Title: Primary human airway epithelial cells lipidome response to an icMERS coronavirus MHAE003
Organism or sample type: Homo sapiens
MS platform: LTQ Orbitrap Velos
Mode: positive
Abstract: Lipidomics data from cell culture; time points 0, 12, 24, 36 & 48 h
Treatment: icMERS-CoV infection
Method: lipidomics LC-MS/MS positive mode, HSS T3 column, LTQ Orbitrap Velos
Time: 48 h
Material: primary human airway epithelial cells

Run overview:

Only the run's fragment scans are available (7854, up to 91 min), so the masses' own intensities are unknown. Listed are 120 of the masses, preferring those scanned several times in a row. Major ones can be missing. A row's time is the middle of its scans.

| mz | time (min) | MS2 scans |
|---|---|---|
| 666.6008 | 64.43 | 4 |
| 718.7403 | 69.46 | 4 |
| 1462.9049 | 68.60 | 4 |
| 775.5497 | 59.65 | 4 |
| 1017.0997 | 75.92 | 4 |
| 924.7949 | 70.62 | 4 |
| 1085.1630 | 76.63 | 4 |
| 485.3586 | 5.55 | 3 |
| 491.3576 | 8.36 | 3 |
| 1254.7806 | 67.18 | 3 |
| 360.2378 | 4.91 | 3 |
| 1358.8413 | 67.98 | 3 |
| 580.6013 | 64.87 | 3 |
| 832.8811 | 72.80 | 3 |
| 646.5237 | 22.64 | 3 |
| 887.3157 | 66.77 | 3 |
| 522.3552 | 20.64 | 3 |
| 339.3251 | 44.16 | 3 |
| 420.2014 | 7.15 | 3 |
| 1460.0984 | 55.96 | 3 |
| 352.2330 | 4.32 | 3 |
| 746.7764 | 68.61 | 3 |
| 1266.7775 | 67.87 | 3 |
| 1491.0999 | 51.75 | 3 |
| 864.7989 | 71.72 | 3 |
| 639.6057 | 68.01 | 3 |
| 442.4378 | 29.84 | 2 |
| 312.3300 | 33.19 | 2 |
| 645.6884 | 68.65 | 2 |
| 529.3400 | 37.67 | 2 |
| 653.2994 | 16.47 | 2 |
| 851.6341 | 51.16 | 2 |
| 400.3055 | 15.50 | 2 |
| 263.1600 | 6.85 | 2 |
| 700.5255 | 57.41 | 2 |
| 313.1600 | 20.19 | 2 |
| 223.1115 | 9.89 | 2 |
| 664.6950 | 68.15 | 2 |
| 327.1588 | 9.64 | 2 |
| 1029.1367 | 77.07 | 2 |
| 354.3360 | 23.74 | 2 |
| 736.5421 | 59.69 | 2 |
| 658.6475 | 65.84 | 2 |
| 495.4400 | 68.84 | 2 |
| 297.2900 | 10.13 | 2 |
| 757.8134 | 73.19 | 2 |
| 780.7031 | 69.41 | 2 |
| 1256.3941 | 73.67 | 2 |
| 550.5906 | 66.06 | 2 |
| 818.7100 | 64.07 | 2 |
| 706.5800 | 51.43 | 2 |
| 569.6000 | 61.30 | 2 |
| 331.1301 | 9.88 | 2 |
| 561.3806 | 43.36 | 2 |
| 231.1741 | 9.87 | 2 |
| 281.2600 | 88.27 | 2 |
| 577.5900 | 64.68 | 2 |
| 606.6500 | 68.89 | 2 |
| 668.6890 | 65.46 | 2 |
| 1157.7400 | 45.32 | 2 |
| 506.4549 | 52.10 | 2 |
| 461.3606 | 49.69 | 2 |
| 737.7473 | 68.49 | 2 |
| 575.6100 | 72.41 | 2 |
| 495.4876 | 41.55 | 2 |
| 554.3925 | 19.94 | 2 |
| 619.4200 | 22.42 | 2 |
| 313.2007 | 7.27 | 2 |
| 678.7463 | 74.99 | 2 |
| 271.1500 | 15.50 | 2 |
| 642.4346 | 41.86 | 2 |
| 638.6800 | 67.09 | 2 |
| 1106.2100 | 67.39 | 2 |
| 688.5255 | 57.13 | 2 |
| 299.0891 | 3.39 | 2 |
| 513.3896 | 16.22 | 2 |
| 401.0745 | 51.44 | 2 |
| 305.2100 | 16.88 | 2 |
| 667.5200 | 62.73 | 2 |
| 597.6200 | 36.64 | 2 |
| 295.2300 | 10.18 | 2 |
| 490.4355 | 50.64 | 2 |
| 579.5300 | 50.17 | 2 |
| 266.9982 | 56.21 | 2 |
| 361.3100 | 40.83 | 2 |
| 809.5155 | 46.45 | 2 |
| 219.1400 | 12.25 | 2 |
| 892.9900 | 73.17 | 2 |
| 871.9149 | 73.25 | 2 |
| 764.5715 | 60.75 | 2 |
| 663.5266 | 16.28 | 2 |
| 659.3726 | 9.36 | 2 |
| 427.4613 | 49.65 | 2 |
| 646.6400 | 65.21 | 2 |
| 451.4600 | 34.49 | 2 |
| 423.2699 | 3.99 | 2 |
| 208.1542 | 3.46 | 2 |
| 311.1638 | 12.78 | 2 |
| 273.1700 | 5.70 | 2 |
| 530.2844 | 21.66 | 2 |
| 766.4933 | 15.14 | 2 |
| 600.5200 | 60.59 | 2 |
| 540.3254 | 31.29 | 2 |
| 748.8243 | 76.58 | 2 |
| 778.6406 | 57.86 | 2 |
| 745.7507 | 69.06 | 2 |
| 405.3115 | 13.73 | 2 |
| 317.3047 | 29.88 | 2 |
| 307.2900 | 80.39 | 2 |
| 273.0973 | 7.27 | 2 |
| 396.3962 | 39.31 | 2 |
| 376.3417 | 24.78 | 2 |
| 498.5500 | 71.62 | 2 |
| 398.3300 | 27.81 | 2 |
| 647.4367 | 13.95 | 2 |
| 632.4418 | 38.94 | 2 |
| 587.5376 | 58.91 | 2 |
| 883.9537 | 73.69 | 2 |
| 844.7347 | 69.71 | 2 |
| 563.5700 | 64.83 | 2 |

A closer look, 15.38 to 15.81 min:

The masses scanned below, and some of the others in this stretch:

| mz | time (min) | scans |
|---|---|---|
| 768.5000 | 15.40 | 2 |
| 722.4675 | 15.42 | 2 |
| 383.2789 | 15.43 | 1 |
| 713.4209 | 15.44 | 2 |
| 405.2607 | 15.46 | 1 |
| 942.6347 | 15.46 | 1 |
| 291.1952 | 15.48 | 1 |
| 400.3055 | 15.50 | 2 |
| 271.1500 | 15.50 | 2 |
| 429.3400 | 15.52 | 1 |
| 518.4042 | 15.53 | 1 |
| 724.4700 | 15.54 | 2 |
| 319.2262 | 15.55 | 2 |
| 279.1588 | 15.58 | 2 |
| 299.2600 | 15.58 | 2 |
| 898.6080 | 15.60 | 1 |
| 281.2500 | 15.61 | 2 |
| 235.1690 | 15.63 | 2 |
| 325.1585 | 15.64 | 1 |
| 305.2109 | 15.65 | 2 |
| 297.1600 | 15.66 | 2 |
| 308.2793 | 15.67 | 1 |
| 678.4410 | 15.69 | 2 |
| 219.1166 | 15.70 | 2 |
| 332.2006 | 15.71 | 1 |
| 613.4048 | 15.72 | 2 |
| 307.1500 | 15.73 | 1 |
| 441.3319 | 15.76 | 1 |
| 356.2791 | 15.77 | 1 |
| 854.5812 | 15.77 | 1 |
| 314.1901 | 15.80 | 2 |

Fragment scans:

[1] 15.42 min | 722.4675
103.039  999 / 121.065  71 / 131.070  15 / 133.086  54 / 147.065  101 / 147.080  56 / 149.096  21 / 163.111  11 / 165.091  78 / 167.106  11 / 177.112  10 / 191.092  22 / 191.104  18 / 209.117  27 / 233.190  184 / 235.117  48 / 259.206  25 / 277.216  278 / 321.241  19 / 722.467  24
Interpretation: [M+NH4]+ of C36H64O13; best candidate, uncertain: CC(C)(C)CC(C)(C)c1ccc(OCCOCCOCCOCCOCCOCCOCCOCCOCCOCCOCC(=O)O)cc1. Estimated probability 0.54.
Possible structures for C36H64O13 [M+NH4]+ (probability): CC(C)(C)CC(C)(C)c1ccc(OCCOCCOCCOCCOCCOCCOCCOCCOCCOCCOCC(=O)O)cc1 54%; CCCCCCCCc1ccc(OCCOCCOCCOCCOCCOCCOCCOCCOCCOCCOCC(=O)O)cc1 14%; other 32%
Assigned peaks: 103.039 C4H7O3+; 121.065 C8H9O+; 133.086 C6H13O3+; 147.065 C6H11O4+; 147.080 C10H11O+; 165.091 C10H13O2+; 233.190 C16H25O+; 235.117 C10H19O6+; 277.216 C18H29O2+; 722.467 C36H68NO13+ (precursor)

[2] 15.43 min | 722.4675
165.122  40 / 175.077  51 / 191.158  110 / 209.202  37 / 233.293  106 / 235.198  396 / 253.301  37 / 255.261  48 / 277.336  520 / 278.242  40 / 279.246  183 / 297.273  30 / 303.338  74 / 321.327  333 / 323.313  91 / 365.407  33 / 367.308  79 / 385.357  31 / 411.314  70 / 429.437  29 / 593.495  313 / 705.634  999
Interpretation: Ion formula C36H68NO13+; adduct and structure open. A better scan would help confirm this. Some main peaks are unassigned, so the spectrum may be mixed.

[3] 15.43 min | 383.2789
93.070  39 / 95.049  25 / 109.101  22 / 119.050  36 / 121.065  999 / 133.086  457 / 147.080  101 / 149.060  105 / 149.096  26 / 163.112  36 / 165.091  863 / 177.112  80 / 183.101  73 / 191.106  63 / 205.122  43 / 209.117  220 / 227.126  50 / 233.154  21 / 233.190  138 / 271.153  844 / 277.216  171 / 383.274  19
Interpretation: Likely Triton X-45(n=4), CC(C)(C)CC(C)(C)c1ccc(OCCOCCOCCOCCO)cc1 (C22H38O5, [M+H]+). Estimated probability 0.75.
Possible structures for C22H38O5 [M+H]+ (probability): Triton X-45(n=4), CC(C)(C)CC(C)(C)c1ccc(OCCOCCOCCOCCO)cc1 75%; other 25%
Assigned peaks: 121.065 C8H9O+; 147.080 C10H11O+; 149.060 C9H9O2+; 165.091 C10H13O2+; 183.101 C10H15O3+; 191.106 C12H15O2+; 205.122 C13H17O2+; 209.117 C12H17O3+; 227.126 C12H19O4+; 233.190 C16H25O+; 271.153 C14H23O5+; 277.216 C18H29O2+; 383.274 C22H39O5+ (precursor)

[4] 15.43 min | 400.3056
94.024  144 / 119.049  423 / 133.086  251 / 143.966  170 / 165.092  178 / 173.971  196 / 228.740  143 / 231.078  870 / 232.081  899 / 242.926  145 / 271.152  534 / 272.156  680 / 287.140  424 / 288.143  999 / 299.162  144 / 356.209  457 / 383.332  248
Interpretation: Appears at about the same time as scan 3, and together they fit one molecule, C22H38O5, as [M+H]+ there and [M+NH4]+ here. That would make the ion C22H42NO5+.

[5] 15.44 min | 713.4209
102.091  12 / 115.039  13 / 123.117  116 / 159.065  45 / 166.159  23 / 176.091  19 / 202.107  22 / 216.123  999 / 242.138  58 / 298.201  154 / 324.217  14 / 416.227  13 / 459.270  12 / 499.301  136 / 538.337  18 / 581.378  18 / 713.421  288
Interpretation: Tentative composition C36H61N2O12+. Estimated probability 0.67.
Assigned peaks: 123.117 C9H15+; 159.065 C7H11O4+; 216.123 C10H18NO4+; 242.138 C12H20NO4+; 298.201 C16H28NO4+; 499.301 C25H43N2O8+; 713.421 C36H61N2O12+ (precursor)

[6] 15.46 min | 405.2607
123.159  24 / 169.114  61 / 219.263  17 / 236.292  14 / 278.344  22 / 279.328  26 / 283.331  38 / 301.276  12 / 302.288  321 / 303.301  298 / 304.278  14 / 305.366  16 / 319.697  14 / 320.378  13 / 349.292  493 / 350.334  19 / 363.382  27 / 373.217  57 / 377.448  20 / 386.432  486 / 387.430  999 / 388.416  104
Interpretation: Appears at about the same time as scan 3, and the two masses fit one molecule, C22H38O5, as [M+H]+ there and [M+Na]+ here. So this ion is probably C22H38NaO5+.

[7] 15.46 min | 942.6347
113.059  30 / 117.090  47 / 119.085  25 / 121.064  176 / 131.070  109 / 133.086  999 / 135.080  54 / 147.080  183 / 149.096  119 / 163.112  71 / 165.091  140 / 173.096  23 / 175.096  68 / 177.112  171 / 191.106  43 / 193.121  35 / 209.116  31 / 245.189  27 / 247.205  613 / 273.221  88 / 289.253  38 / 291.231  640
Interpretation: [M+NH4]+ of C47H88O17; a weak lead is CCCCCCCCCc1ccc(OCCOCCOCCOCCOCCOCCOCCOCCOCCOCCOCCOCCOCCOCCOCCOCCO)cc1 or something close to it. Estimated probability 0.51.
Possible structures for C47H88O17 [M+NH4]+ (probability): CCCCCCCCCc1ccc(OCCOCCOCCOCCOCCOCCOCCOCCOCCOCCOCCOCCOCCOCCOCCOCCO)cc1 19%; CCCCCC(C)(CC)c1ccc(OCCOCCOCCOCCOCCOCCOCCOCCOCCOCCOCCOCCOCCOCCOCCOCCO)cc1 5%; CCCCCCC(C)(C)c1ccc(OCCOCCOCCOCCOCCOCCOCCOCCOCCOCCOCCOCCOCCOCCOCCOCCO)cc1 4%; CCCC(C)(CC(C)C)c1ccc(OCCOCCOCCOCCOCCOCCOCCOCCOCCOCCOCCOCCOCCOCCOCCOCCO)cc1 3%; other 69%
Assigned peaks: 117.090 C6H13O2+; 121.064 C8H9O+; 131.070 C6H11O3+; 133.086 C6H13O3+; 135.080 C9H11O+; 147.080 C10H11O+; 149.096 C10H13O+; 163.112 C11H15O+; 165.091 C10H13O2+; 175.096 C8H15O4+; 177.112 C8H17O4+; 191.106 C12H15O2+; 247.205 C17H27O+; 273.221 C19H29O+; 291.231 C19H31O2+

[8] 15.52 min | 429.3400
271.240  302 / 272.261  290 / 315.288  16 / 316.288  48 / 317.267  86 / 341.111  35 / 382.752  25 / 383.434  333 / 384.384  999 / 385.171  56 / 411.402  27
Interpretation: Tentative composition C24H46NO5+. What was isolated is the M+1 isotope of that ion.

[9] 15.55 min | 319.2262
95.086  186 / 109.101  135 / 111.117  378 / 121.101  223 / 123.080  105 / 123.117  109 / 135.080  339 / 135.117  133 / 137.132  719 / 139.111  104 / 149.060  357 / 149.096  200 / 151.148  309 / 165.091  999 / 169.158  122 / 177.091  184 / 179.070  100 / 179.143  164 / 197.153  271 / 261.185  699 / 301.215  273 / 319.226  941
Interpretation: Ion formula C20H31O3+; adduct and structure open. Estimated probability 0.99.
Assigned peaks: 95.086 C7H11+; 109.101 C8H13+; 111.117 C8H15+; 121.101 C9H13+; 123.080 C8H11O+; 123.117 C9H15+; 135.080 C9H11O+; 135.117 C10H15+; 137.132 C10H17+; 139.111 C9H15O+; 149.060 C9H9O2+; 149.096 C10H13O+; 151.148 C11H19+; 165.091 C10H13O2+; 169.158 C11H21O+; 177.091 C11H13O2+; 179.070 C10H11O3+; 179.143 C12H19O+; 197.153 C12H21O2+; 261.185 C17H25O2+ (loss of C3H6O); 301.215 C20H29O2+ (loss of H2O); 319.226 C20H31O3+ (precursor)

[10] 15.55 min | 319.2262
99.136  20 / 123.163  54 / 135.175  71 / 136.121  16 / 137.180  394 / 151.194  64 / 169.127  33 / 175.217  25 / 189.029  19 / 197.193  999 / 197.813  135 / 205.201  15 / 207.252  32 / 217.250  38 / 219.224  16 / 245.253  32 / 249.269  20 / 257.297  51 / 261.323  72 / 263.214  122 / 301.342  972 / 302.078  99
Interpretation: Ion formula C20H31O3+; adduct and structure open. A better scan would help confirm this. Some main peaks are unassigned, so the spectrum may be mixed.

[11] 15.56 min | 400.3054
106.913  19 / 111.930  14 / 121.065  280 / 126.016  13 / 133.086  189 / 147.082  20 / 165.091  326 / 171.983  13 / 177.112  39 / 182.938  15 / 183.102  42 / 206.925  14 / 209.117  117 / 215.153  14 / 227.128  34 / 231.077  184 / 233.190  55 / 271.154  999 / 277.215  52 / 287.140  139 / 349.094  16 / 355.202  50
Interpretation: Appears at about the same time as scan 3, and together they fit one molecule, C22H38O5, as [M+H]+ there and [M+NH4]+ here. Likely Triton X-45(n=4), CC(C)(C)CC(C)(C)c1ccc(OCCOCCOCCOCCO)cc1 (C22H38O5, [M+NH4]+). Estimated probability 0.73.
Possible structures for C22H38O5 [M+NH4]+ (probability): Triton X-45(n=4), CC(C)(C)CC(C)(C)c1ccc(OCCOCCOCCOCCO)cc1 73%; CCCCCC(C)(C)c1ccc(OCCOCCOCCOCCO)cc1 4%; other 23%
Assigned peaks: 121.065 C8H9O+; 165.091 C10H13O2+; 183.102 C10H15O3+; 209.117 C12H17O3+; 271.154 C14H23O5+

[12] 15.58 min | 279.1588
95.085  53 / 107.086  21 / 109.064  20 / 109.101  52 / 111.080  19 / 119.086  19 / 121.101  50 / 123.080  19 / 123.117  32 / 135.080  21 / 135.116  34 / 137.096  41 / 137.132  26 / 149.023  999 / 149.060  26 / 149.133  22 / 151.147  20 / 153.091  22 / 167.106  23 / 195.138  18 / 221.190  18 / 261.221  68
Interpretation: Ion C16H23O4+, likely [M+H]+ of C16H22O4; structure open. Estimated probability 0.94. Likely class: Benzene and substituted derivatives.
Assigned peaks: 95.085 C7H11+; 109.101 C8H13+; 121.101 C9H13+; 137.096 C9H13O+; 149.023 C8H5O3+

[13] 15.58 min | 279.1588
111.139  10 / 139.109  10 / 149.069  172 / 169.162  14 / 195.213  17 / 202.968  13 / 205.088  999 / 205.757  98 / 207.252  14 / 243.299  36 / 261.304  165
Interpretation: Ion formula C16H23O4+; adduct and structure open. A better scan would help confirm this. Some main peaks are unassigned, so the spectrum may be mixed.

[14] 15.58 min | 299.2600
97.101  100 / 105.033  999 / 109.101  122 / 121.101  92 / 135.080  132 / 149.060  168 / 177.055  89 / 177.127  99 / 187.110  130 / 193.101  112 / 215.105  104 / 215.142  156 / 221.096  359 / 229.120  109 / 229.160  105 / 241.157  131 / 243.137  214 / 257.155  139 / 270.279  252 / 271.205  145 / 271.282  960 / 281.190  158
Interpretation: By mass alone: 109.101 C8H13+, 97.101 C7H13+.

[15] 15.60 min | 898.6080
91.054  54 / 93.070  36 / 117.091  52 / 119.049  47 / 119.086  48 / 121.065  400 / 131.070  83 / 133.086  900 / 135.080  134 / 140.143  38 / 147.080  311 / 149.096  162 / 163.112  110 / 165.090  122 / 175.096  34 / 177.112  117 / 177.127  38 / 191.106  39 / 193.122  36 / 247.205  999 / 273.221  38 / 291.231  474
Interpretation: [M+NH4]+ of C45H84O16; a weak lead is CCCCCCCCCc1ccc(OCCOCCOCCOCCOCCOCCOCCOCCOCCOCCOCCOCCOCCOCCOCCO)cc1 or something close to it. Estimated probability 0.51.
Possible structures for C45H84O16 [M+NH4]+ (probability): CCCCCCCCCc1ccc(OCCOCCOCCOCCOCCOCCOCCOCCOCCOCCOCCOCCOCCOCCOCCO)cc1 25%; CCCCCC(C)(CC)c1ccc(OCCOCCOCCOCCOCCOCCOCCOCCOCCOCCOCCOCCOCCOCCOCCO)cc1 4%; other 71%
Assigned peaks: 91.054 C7H7+; 117.091 C6H13O2+; 119.049 C8H7O+; 119.086 C9H11+; 121.065 C8H9O+; 131.070 C6H11O3+; 133.086 C6H13O3+; 135.080 C9H11O+; 147.080 C10H11O+; 149.096 C10H13O+; 163.112 C11H15O+; 165.090 C10H13O2+; 177.112 C8H17O4+; 247.205 C17H27O+; 291.231 C19H31O2+

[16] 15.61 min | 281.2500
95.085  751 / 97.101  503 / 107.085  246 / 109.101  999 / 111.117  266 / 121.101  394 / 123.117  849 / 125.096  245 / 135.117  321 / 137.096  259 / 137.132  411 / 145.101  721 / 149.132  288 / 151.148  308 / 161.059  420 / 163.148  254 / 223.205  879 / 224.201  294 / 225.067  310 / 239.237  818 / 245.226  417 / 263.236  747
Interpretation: No annotation.

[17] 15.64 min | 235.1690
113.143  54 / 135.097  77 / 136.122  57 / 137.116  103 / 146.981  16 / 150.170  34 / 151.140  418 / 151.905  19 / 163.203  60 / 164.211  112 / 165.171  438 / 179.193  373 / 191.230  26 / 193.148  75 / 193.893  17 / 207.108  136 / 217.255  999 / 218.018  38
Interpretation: Tentative composition C15H23O2+. A better scan would help confirm this. Some main peaks are unassigned, so the spectrum may be mixed.

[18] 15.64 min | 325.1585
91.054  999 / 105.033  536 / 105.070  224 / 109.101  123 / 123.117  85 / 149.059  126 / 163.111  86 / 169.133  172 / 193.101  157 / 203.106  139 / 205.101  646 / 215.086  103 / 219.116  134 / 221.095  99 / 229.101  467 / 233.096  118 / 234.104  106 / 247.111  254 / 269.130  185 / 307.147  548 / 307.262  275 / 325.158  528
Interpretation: Tentative composition C24H21O+. Estimated probability 0.78.
Assigned peaks: 91.054 C7H7+; 105.033 C7H5O+; 105.070 C8H9+; 109.101 C8H13+; 193.101 C15H13+; 205.101 C16H13+; 215.086 C17H11+; 219.116 C17H15+; 221.095 C16H13O+; 229.101 C18H13+ (loss of C6H8O); 233.096 C17H13O+ (loss of C7H8); 234.104 C17H14O+•; 247.111 C18H15O+ (loss of C6H6); 269.130 C21H17+ (loss of C3H4O); 307.147 C24H19+ (loss of H2O); 325.158 C24H21O+ (precursor)

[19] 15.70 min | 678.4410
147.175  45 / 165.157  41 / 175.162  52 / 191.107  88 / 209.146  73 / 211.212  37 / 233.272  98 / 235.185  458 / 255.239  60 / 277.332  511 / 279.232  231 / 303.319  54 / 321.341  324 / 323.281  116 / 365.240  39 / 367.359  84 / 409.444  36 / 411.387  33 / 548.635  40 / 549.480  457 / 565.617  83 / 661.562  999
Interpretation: Ion formula C34H64NO12+; adduct and structure open. A better scan would help confirm this. Some main peaks are unassigned, so the spectrum may be mixed.

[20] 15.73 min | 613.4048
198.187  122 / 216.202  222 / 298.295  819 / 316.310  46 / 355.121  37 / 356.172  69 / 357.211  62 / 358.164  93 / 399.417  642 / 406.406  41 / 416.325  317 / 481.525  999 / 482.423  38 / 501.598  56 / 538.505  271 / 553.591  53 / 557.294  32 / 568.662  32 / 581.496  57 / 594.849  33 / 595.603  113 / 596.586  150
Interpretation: Tentative composition C32H57N2O9+. A better scan would help confirm this.

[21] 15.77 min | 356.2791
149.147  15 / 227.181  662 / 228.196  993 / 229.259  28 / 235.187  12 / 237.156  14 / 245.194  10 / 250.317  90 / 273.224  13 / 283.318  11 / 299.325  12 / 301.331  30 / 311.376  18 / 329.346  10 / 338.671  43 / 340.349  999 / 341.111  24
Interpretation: Tentative composition C20H38NO4+.

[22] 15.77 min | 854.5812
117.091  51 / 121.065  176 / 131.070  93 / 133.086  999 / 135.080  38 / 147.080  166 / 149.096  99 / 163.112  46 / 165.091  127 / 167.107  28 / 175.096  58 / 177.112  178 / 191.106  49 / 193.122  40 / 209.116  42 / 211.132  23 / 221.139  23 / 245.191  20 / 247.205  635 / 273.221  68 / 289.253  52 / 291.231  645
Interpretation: [M+NH4]+ of C43H80O15; a weak lead is CCCCCCCCCc1ccc(OCCOCCOCCOCCOCCOCCOCCOCCOCCOCCOCCOCCOCCOCCO)cc1 or something close to it. Estimated probability 0.52. Likely class: Phenol ethers.
Possible structures for C43H80O15 [M+NH4]+ (probability): CCCCCCCCCc1ccc(OCCOCCOCCOCCOCCOCCOCCOCCOCCOCCOCCOCCOCCOCCO)cc1 23%; CCC(C)CCC(CC)c1ccc(OCCOCCOCCOCCOCCOCCOCCOCCOCCOCCOCCOCCOCCOCCO)cc1 4%; CCCCCCC(C)(C)c1ccc(OCCOCCOCCOCCOCCOCCOCCOCCOCCOCCOCCOCCOCCOCCO)cc1 3%; other 70%
Assigned peaks: 117.091 C6H13O2+; 121.065 C8H9O+; 131.070 C6H11O3+; 133.086 C6H13O3+; 147.080 C10H11O+; 149.096 C10H13O+; 163.112 C11H15O+; 165.091 C10H13O2+; 175.096 C8H15O4+; 177.112 C8H17O4+; 191.106 C12H15O2+; 209.116 C12H17O3+; 247.205 C17H27O+; 273.221 C19H29O+; 289.253 C20H33O+; 291.231 C19H31O2+

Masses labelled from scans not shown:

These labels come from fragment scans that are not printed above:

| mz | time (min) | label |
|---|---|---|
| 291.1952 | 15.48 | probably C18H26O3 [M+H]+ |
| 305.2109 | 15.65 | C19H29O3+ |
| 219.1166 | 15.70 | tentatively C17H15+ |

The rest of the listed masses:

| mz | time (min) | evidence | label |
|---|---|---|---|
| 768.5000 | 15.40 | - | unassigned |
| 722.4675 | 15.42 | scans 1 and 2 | tentatively CC(C)(C)CC(C)(C)c1ccc(OCCOCCOCCOCCOCCOCCOCCOCCOCCOCCOCC(=O)O)cc1, C36H64O13 [M+NH4]+, usually a lab contaminant |
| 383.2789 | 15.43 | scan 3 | likely Triton X-45(n=4), C22H38O5 [M+H]+, usually a lab contaminant |
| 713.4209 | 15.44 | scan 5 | tentatively C36H61N2O12+ |
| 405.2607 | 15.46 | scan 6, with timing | probably [M+Na]+ of the molecule that gives 383.2789 (likely Triton X-45(n=4)), usually a lab contaminant |
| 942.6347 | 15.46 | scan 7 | tentatively CCCCCCCCCc1ccc(OCCOCCOCCOCCOCCOCCOCCOCCOCCOCCOCCOCCOCCOCCOCCOCCO)cc1 or an isomer, C47H88O17 [M+NH4]+, usually a lab contaminant |
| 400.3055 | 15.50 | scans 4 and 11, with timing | probably [M+NH4]+ of the molecule that gives 383.2789 (likely Triton X-45(n=4)), usually a lab contaminant |
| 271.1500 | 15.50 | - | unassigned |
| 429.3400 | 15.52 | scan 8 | perhaps an isotope peak of C24H46NO5+ |
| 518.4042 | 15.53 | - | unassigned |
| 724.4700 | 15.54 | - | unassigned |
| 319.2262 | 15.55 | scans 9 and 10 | C20H31O3+ |
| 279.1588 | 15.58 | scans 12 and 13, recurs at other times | probably C16H22O4 [M+H]+ (perhaps background, or a peak's tail) |
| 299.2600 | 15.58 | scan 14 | unassigned |
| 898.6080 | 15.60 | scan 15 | tentatively CCCCCCCCCc1ccc(OCCOCCOCCOCCOCCOCCOCCOCCOCCOCCOCCOCCOCCOCCOCCO)cc1 or an isomer, C45H84O16 [M+NH4]+, usually a lab contaminant |
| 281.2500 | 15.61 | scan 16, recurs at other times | unassigned (perhaps background, or a peak's tail) |
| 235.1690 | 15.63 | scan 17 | tentatively C15H23O2+ (the spectrum may be mixed) |
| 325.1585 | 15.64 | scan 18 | tentatively C24H21O+ |
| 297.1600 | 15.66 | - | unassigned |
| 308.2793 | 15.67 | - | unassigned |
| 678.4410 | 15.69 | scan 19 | probably C34H64NO12+ (the spectrum may be mixed), in a PEG-type series, so probably a contaminant |
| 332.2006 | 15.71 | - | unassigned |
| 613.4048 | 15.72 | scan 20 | tentatively C32H57N2O9+ |
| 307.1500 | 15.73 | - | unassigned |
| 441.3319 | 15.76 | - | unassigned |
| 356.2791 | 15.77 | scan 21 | tentatively C20H38NO4+ |
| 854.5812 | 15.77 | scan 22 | tentatively CCCCCCCCCc1ccc(OCCOCCOCCOCCOCCOCCOCCOCCOCCOCCOCCOCCOCCOCCO)cc1 or an isomer, C43H80O15 [M+NH4]+, usually a lab contaminant |
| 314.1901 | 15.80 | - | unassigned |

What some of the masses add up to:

- At 15.43 min, 3 masses probably come from one molecule, likely Triton X-45(n=4) (C22H38O5), usually a lab contaminant: 383.2789 [M+H]+, 405.2607 [M+Na]+ and 400.3055 [M+NH4]+.